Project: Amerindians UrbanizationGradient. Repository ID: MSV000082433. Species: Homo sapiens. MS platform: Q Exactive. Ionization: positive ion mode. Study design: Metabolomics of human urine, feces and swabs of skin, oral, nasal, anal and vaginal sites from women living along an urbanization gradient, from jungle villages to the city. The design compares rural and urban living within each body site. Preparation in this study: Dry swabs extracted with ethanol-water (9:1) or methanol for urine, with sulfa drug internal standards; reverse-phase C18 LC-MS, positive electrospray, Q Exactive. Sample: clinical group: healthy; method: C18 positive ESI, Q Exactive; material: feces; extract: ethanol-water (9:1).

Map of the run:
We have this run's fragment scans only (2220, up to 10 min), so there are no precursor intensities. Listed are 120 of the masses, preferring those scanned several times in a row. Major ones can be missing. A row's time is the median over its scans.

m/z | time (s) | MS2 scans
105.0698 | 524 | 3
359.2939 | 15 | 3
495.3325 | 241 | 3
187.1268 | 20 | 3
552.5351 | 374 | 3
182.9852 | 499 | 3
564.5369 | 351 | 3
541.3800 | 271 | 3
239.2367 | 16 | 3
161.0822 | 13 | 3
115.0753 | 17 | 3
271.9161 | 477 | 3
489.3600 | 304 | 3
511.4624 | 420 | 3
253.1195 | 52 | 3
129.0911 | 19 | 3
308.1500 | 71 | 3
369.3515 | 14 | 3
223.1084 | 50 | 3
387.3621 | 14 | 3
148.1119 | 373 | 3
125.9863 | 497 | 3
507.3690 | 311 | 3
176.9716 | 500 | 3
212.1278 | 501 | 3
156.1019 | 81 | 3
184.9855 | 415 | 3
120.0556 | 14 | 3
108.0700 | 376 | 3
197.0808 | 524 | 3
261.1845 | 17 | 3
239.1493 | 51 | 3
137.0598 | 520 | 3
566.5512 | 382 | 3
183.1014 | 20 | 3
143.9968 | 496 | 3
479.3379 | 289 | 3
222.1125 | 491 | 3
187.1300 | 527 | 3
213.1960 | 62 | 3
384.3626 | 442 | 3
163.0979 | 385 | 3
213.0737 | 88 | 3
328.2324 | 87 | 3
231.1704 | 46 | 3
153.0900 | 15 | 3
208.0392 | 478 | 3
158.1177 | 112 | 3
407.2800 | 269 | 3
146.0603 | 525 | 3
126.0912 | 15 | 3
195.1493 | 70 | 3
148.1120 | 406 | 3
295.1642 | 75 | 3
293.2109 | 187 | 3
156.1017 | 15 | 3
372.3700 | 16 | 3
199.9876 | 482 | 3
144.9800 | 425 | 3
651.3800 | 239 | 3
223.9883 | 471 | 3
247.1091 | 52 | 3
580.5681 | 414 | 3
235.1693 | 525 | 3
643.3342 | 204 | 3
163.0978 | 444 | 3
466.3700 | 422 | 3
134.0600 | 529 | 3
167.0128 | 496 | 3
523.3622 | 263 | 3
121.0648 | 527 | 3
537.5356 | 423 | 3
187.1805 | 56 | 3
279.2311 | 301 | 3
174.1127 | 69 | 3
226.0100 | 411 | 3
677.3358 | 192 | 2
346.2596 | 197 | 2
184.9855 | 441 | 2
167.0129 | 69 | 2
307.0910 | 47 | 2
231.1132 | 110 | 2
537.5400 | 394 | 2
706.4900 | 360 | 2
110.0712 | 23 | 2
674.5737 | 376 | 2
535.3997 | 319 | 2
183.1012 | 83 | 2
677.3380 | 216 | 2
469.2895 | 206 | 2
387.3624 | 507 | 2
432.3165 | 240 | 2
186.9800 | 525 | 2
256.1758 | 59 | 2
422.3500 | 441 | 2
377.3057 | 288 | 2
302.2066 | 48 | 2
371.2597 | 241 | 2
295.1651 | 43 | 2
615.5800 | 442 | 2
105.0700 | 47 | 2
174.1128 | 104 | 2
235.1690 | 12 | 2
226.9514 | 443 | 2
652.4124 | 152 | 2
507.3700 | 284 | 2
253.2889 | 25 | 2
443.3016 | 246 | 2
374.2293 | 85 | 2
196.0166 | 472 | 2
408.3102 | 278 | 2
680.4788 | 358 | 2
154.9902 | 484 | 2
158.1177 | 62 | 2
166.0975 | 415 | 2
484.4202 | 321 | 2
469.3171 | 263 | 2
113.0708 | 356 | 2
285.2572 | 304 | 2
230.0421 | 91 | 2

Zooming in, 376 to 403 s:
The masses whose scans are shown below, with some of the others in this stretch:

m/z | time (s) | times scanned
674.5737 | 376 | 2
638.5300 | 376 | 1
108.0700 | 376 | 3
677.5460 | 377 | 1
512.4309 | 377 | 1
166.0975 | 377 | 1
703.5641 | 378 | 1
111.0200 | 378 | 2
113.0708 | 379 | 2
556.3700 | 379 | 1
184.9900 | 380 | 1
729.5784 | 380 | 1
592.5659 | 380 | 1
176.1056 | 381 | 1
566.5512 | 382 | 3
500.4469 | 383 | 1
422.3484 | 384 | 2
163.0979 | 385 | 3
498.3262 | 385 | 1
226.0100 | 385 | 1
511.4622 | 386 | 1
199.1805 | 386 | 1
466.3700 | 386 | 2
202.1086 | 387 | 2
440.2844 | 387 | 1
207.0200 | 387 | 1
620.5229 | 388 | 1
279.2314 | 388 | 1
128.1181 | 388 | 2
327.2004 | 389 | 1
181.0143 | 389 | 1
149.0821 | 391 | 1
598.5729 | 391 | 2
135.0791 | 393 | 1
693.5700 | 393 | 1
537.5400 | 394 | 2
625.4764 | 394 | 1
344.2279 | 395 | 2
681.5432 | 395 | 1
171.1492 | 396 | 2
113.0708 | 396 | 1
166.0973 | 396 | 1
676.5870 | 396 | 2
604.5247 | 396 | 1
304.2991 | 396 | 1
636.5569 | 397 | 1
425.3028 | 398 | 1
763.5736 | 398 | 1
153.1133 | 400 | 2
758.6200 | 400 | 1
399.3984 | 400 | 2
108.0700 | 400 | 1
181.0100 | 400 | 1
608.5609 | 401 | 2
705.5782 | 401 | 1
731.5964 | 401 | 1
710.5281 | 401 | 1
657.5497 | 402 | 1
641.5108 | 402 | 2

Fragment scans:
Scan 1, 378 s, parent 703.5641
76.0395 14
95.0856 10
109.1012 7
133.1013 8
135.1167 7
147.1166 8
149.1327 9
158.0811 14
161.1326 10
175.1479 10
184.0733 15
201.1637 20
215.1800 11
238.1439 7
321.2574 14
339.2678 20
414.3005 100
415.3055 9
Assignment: By mass alone: 161.1326 C12H17+, 149.1327 C11H17+, 147.1166 C11H15+, 135.1167 C10H15+, 133.1013 C10H13+, 109.1012 C8H13+, 95.0856 C7H11+, 76.0395 C2H6NO2+.

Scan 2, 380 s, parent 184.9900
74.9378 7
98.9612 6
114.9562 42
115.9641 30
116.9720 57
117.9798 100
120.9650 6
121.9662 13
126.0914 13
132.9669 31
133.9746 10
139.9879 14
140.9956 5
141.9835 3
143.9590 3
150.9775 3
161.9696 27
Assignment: Reads as inorganic or metal-containing ion. (p = 0.80)

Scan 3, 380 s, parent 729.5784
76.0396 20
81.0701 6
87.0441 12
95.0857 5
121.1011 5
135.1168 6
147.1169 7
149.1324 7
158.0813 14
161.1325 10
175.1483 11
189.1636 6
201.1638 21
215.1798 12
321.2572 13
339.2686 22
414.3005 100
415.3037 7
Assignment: Ion C44H77N2O6+, likely [M+NH4]+ of C44H73NO6; structure open. (p = 0.77). Likely class: Steroids and steroid derivatives.
Possible structures for C44H73NO6 [M+NH4]+ (probability): CCCCCC=CCC=CCCCCCCCC(=O)OC1CCC2(C)C(CCC3C2CC(O)C2(C)C(C(C)CCC(=O)NCC(=O)O)CCC32)C1, p=0.21 | CCCCCC=CCC=CCCCCCCCC(=O)OC1CCC2(C)C(C1)CC(O)C1C2CCC2(C)C(C(C)CCC(=O)NCC(=O)O)CCC12 (in silico), p=0.06 | none of these, p=0.73
Peak assignments: 414.3005: C26H40NO3+ | 339.2686: C24H35O+ | 321.2572: C24H33+ | 215.1798: C16H23+ | 201.1638: C15H21+ | 189.1636: C14H21+ | 175.1483: C13H19+ | 161.1325: C12H17+ | 158.0813: C7H12NO3+ | 149.1324: C11H17+ | 147.1169: C11H15+ | 135.1168: C10H15+ | 95.0857: C7H11+ | 87.0441: C4H7O2+ | 81.0701: C6H9+ | 76.0396: C2H6NO2+

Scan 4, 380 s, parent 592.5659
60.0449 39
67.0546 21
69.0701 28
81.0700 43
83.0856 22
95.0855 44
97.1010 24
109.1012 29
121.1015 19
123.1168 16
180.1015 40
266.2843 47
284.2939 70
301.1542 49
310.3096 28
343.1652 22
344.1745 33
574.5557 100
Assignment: Best ion formula, uncertain: C38H74NO3+. (p = 0.51).
Peak assignments: 574.5557: C38H72NO2+ (H2O lost) | 310.3096: C20H40NO+ | 284.2939: C18H38NO+ | 266.2843: C18H36N+ | 180.1015: C10H14NO2+ | 123.1168: C9H15+ | 109.1012: C8H13+ | 97.1010: C7H13+ | 95.0855: C7H11+ | 83.0856: C6H11+ | 81.0700: C6H9+ | 69.0701: C5H9+ | 67.0546: C5H7+ | 60.0449: C2H6NO+

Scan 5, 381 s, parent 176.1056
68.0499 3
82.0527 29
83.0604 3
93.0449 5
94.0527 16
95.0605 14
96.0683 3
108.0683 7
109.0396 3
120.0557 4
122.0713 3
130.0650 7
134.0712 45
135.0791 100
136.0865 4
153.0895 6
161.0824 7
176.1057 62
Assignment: By mass alone: 130.0650 C9H8N+.

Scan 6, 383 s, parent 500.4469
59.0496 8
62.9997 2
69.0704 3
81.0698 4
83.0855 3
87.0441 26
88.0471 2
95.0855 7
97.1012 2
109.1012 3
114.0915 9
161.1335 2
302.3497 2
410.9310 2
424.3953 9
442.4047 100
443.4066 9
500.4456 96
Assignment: Ion C33H58NO2+, likely [M+H]+ of C33H57NO2; structure open. (p = 0.82). Likely class: Steroids and steroid derivatives.
Peak assignments: 500.4456: C33H58NO2+ precursor | 442.4047: C30H52NO+ (C3H6O lost) | 424.3953: C30H50N+ (C3H8O2 lost) | 114.0915: C6H12NO+ | 95.0855: C7H11+ | 87.0441: C4H7O2+ | 81.0698: C6H9+ | 59.0496: C3H7O+

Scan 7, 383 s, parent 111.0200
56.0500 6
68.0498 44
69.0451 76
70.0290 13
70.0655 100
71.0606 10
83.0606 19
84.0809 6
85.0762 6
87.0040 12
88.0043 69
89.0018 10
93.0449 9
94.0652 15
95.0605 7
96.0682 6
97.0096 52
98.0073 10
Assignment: No annotation.

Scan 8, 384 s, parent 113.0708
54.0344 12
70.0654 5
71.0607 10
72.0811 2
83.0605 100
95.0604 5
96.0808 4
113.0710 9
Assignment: Ion C5H9N2O+, likely [M+H]+ of C5H8N2O; structure open. (p = 0.76).
Peak assignments: 113.0710: C5H9N2O+ precursor | 95.0604: C5H7N2+ (H2O lost) | 83.0605: C4H7N2+ (CH2O lost) | 71.0607: C3H7N2+ (C2H2O lost) | 70.0654: C4H8N+ (HNCO lost) | 54.0344: C3H4N+ (C2H5NO lost)

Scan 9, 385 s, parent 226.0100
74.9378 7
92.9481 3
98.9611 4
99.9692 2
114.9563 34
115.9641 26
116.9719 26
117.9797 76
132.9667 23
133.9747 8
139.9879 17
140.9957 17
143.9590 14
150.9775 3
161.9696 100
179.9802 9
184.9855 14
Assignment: Reads as inorganic or metal-containing ion. (p = 0.80)

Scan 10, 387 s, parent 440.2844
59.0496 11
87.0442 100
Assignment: Tentative formulas, best first: C20H42NO9+ 0.65. If right, neutral C20H38O9, [M+NH4]+. Assuming C20H42NO9+: fragments: 87.0442 C4H7O2+, 59.0496 C3H7O+.

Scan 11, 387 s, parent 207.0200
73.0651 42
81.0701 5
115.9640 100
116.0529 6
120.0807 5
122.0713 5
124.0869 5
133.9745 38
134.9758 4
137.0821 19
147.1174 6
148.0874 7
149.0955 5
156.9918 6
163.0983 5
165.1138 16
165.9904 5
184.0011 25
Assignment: No confident match or formula.

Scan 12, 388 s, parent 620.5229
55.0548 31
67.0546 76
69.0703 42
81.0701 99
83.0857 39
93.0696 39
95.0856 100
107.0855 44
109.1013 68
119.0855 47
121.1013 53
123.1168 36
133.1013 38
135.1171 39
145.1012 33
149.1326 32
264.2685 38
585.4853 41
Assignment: Best ion formula, uncertain: C36H71NNaO5+. Another ion of the same compound would help confirm this. (p = 0.81).
Peak assignments: 264.2685: C18H34N+ | 149.1326: C11H17+ | 145.1012: C11H13+ | 135.1171: C10H15+ | 133.1013: C10H13+ | 123.1168: C9H15+ | 119.0855: C9H11+ | 109.1013: C8H13+ | 107.0855: C8H11+ | 95.0856: C7H11+ | 93.0696: C7H9+ | 83.0857: C6H11+ | 81.0701: C6H9+ | 69.0703: C5H9+ | 67.0546: C5H7+ | 55.0548: C4H7+

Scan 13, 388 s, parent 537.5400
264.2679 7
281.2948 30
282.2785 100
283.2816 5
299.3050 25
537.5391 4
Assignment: [M+H]+ of C34H68N2O2; probably N-[2-(hexadecanoylamino)ethyl]hexadecanamide, CCCCCCCCCCCCCCCC(=O)NCCNC(=O)CCCCCCCCCCCCCCC or a near isomer. (p = 0.72). Likely class: Fatty Acyls.
Peak assignments: 537.5391: C34H69N2O2+ precursor | 299.3050: C18H39N2O+ | 282.2785: C18H36NO+ | 281.2948: C18H37N2+ | 264.2679: C18H34N+

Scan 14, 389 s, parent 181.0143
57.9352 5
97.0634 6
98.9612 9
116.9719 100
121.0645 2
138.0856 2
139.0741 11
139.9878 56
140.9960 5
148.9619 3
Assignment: Reads as inorganic or metal-containing ion. (p = 0.80)

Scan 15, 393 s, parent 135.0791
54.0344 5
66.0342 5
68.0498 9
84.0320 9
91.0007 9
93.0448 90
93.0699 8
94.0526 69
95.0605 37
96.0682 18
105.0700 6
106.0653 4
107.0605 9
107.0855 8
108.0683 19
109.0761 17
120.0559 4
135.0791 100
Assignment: Neutral losses: HCN to 108.0683. By mass alone: 107.0855 C8H11+, 107.0605 C6H7N2+, 106.0653 C7H8N+, 105.0700 C8H9+, 95.0605 C5H7N2+, 93.0699 C7H9+, 93.0448 C5H5N2+, 68.0498 C4H6N+, 66.0342 C4H4N+.

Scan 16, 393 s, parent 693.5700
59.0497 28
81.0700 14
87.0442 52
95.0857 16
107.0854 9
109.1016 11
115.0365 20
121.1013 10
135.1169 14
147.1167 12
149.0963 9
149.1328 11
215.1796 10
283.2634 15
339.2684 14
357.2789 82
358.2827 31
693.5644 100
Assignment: By mass alone: 149.1328 C11H17+, 147.1167 C11H15+, 135.1169 C10H15+, 109.1016 C8H13+, 107.0854 C8H11+, 95.0857 C7H11+, 87.0442 C4H7O2+, 81.0700 C6H9+, 59.0497 C3H7O+.

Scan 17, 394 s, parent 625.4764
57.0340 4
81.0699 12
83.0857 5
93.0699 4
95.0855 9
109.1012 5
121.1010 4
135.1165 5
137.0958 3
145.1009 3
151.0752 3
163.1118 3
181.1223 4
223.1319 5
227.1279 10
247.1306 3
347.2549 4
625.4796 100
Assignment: By mass alone: 145.1009 C11H13+, 135.1165 C10H15+, 109.1012 C8H13+, 95.0855 C7H11+, 93.0699 C7H9+, 83.0857 C6H11+, 81.0699 C6H9+, 57.0340 C3H5O+. Tentative formulas, best first: C35H65N2O7+ 0.11.

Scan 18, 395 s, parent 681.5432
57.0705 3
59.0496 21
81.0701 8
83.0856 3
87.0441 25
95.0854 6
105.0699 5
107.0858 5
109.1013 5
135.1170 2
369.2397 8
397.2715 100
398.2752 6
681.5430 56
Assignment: Ion C42H74NaO5+, likely [M+Na]+ of C42H74O5; structure open. Another ion of the same compound would help confirm this. (p = 0.86).
Peak assignments: 681.5430: C42H74NaO5+ precursor | 397.2715: C24H38NaO3+ | 369.2397: C22H34NaO3+ | 109.1013: C8H13+ | 107.0858: C8H11+ | 105.0699: C8H9+ | 95.0854: C7H11+ | 87.0441: C4H7O2+ | 81.0701: C6H9+ | 59.0496: C3H7O+

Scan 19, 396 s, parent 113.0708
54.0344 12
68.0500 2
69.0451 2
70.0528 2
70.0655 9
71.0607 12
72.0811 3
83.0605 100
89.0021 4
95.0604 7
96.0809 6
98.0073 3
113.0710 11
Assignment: Ion C5H9N2O+, likely [M+H]+ of C5H8N2O; structure open. (p = 0.77).
Peak assignments: 113.0710: C5H9N2O+ precursor | 95.0604: C5H7N2+ (H2O lost) | 83.0605: C4H7N2+ (CH2O lost) | 71.0607: C3H7N2+ (C2H2O lost) | 70.0655: C4H8N+ (HNCO lost) | 54.0344: C3H4N+ (C2H5NO lost)

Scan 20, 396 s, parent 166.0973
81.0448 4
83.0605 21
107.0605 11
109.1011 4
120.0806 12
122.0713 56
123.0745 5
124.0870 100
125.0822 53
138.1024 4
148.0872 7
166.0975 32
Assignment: Ion C8H12N3O+, likely [M+H]+ of C8H11N3O; structure open. (p = 0.88).
Possible structures for C8H11N3O [M+H]+ (probability): N-[(2-methylpyrimidin-4-yl)methyl]acetamide, CC(=O)NCc1ccnc(C)n1, p=0.05 | CC(=O)Cc1cnc(C)nc1N (in silico), p=0.05 | Cc1ncc(CCC=O)c(N)n1 (in silico), p=0.03 | none of these, p=0.87
Peak assignments: 166.0975: C8H12N3O+ precursor | 148.0872: C8H10N3+ (H2O lost) | 138.1024: C7H12N3+ (CO lost) | 124.0870: C6H10N3+ (C2H2O lost) | 122.0713: C6H8N3+ (C2H4O lost) | 107.0605: C6H7N2+ (C2H5NO lost) | 83.0605: C4H7N2+ (C4H5NO lost)

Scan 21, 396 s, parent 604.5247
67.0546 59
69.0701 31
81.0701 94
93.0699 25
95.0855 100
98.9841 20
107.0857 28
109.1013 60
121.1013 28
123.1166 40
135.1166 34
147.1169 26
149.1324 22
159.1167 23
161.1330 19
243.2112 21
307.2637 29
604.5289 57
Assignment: By mass alone: 161.1330 C12H17+, 159.1167 C12H15+, 149.1324 C11H17+, 147.1169 C11H15+, 135.1166 C10H15+, 123.1166 C9H15+, 109.1013 C8H13+, 107.0857 C8H11+, 95.0855 C7H11+, 93.0699 C7H9+, 81.0701 C6H9+, 69.0701 C5H9+, 67.0546 C5H7+. Tentative formulas, best first: C37H70N3OS+ 0.08.

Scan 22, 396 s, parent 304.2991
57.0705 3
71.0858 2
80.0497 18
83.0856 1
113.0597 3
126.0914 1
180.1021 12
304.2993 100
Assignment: [M]+ of C21H38N; a weak lead is Cetylpyridinium, CCCCCCCCCCCCCCCC[n+]1ccccc1 or something close to it. (p = 0.69). Likely class: Pyridines and derivatives.
Peak assignments: 304.2993: C21H38N+ precursor | 80.0497: C5H6N+ | 71.0858: C5H11+ | 57.0705: C4H9+

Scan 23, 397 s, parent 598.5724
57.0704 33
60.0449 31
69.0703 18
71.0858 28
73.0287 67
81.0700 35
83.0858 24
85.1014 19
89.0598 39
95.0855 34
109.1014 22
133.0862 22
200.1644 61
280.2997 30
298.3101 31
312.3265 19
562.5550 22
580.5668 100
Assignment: Ion C37H76NO4+, likely [M+H]+ of C37H75NO4; structure open. (p = 0.97).
Peak assignments: 580.5668: C37H74NO3+ (H2O lost) | 562.5550: C37H72NO2+ (2 H2O lost) | 312.3265: C20H42NO+ | 298.3101: C19H40NO+ | 280.2997: C19H38N+ | 200.1644: C11H22NO2+ | 109.1014: C8H13+ | 95.0855: C7H11+ | 85.1014: C6H13+ | 83.0858: C6H11+ | 81.0700: C6H9+ | 73.0287: C3H5O2+ | 71.0858: C5H11+ | 69.0703: C5H9+ | 60.0449: C2H6NO+ | 57.0704: C4H9+

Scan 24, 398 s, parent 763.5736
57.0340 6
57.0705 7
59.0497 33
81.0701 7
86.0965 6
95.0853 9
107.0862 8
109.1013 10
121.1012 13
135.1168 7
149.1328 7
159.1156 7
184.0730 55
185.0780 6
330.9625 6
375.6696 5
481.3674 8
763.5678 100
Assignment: By mass alone: 149.1328 C11H17+, 135.1168 C10H15+, 109.1013 C8H13+, 107.0862 C8H11+, 95.0853 C7H11+, 86.0965 C5H12N+, 81.0701 C6H9+, 59.0497 C3H7O+, 57.0705 C4H9+, 57.0340 C3H5O+.

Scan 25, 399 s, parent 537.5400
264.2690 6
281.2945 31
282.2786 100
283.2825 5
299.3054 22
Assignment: [M+H]+ of C34H68N2O2; probably N-[2-(hexadecanoylamino)ethyl]hexadecanamide, CCCCCCCCCCCCCCCC(=O)NCCNC(=O)CCCCCCCCCCCCCCC or a near isomer. (p = 0.72). Likely class: Fatty Acyls.
Peak assignments: 299.3054: C18H39N2O+ | 282.2786: C18H36NO+ | 281.2945: C18H37N2+ | 264.2690: C18H34N+

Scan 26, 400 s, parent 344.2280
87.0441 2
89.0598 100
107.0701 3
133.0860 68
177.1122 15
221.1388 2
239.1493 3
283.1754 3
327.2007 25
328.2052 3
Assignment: heptaethylene glycol, OCCOCCOCCOCCOCCOCCOCCO; C14H30O8, [M+NH4]+. No standard was run. (p = 0.96). Likely class: Organooxygen compounds.
Possible structures for C14H30O8 [M+NH4]+ (probability): heptaethylene glycol, OCCOCCOCCOCCOCCOCCOCCO, p=0.96 | none of these, p=0.04
Peak assignments: 327.2007: C14H31O8+ (NH3 lost) | 177.1122: C8H17O4+ (*CCOCCOCCOCCO) | 133.0860: C6H13O3+ (*CCOCCOCCO) | 89.0598: C4H9O2+ (*CCOCCO)

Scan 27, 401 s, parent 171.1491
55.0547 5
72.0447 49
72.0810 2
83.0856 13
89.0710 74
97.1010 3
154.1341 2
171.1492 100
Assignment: Ion C9H19N2O+, likely [M+H]+ of C9H18N2O; structure open. (p = 0.90).
Possible structures for C9H18N2O [M+H]+ (probability): 3-Cyclohexyl-1,1-dimethylurea, CN(C)C(=O)NC1CCCCC1, p=0.28 | none of these, p=0.72
Peak assignments: 171.1492: C9H19N2O+ precursor | 97.1010: C7H13+ (C2H6N2O lost) | 89.0710: C3H9N2O+ (C6H10 lost) | 83.0856: C6H11+ (C3H8N2O lost) | 72.0447: C3H6NO+ (C6H13N lost) | 55.0547: C4H7+

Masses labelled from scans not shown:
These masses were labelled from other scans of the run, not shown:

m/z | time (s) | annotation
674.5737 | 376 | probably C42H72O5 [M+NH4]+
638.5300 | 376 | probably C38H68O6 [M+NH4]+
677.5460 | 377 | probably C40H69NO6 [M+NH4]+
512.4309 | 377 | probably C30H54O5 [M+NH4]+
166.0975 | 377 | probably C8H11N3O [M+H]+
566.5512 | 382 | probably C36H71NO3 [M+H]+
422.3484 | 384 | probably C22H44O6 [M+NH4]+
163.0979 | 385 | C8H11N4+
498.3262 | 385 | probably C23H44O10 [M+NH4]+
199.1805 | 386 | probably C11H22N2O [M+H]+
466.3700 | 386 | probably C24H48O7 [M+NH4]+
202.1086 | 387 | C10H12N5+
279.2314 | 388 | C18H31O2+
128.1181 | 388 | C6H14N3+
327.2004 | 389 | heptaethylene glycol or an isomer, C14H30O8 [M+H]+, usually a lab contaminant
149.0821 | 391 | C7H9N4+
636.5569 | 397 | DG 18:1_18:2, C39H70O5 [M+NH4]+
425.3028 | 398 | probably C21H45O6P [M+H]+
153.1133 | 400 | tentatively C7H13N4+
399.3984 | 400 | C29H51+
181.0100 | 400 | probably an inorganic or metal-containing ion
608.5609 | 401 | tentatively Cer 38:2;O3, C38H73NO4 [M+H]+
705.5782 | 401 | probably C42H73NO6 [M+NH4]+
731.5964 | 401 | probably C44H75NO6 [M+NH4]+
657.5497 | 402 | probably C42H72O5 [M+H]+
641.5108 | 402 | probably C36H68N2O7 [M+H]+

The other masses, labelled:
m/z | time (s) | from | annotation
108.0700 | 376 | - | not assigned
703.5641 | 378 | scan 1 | not assigned
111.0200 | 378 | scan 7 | not assigned
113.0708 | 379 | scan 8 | probably C5H8N2O [M+H]+
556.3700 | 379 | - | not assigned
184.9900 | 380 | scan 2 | probably an inorganic or metal-containing ion
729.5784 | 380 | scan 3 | probably C44H73NO6 [M+NH4]+
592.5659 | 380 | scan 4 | tentatively C38H74NO3+
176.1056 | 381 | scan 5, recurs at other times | not assigned (perhaps background, or a peak's tail)
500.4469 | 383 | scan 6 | probably C33H57NO2 [M+H]+
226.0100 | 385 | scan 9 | probably an inorganic or metal-containing ion
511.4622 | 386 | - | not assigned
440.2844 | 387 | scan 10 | not assigned
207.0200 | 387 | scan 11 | not assigned
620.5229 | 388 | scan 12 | tentatively C36H71NNaO5+
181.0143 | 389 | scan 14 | probably an inorganic or metal-containing ion
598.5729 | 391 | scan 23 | probably C37H75NO4 [M+H]+
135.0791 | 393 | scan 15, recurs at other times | not assigned (perhaps background, or a peak's tail)
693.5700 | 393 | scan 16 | not assigned
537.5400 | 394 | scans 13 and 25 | likely N-[2-(hexadecanoylamino)ethyl]hexadecanamide or an isomer, C34H68N2O2 [M+H]+, usually a lab contaminant
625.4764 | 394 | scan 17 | not assigned
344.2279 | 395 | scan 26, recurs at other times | heptaethylene glycol, C14H30O8 [M+NH4]+, usually a lab contaminant (perhaps background, or a peak's tail)
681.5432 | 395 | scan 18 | probably C42H74O5 [M+Na]+
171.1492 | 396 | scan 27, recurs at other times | probably C9H18N2O [M+H]+ (perhaps background, or a peak's tail)
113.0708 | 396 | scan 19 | probably C5H8N2O [M+H]+
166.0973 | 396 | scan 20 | probably C8H11N3O [M+H]+
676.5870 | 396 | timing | probably [M+NH4]+ of the molecule that gives 681.5432 (C42H74O5)
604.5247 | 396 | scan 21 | not assigned
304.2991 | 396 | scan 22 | tentatively Cetylpyridinium or an isomer, C21H38N [M]+, usually a lab contaminant
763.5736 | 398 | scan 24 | not assigned
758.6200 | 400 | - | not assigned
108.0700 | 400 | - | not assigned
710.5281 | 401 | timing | probably [M+Na]+ of the molecule that gives 705.5782 (C42H73NO6)

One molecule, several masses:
- At 395 s, 2 masses probably come from one molecule, C42H74O5: 681.5432 [M+Na]+ and 676.5870 [M+NH4]+.
- At 401 s, 2 masses probably come from one molecule, C42H73NO6: 705.5782 [M+NH4]+ and 710.5281 [M+Na]+.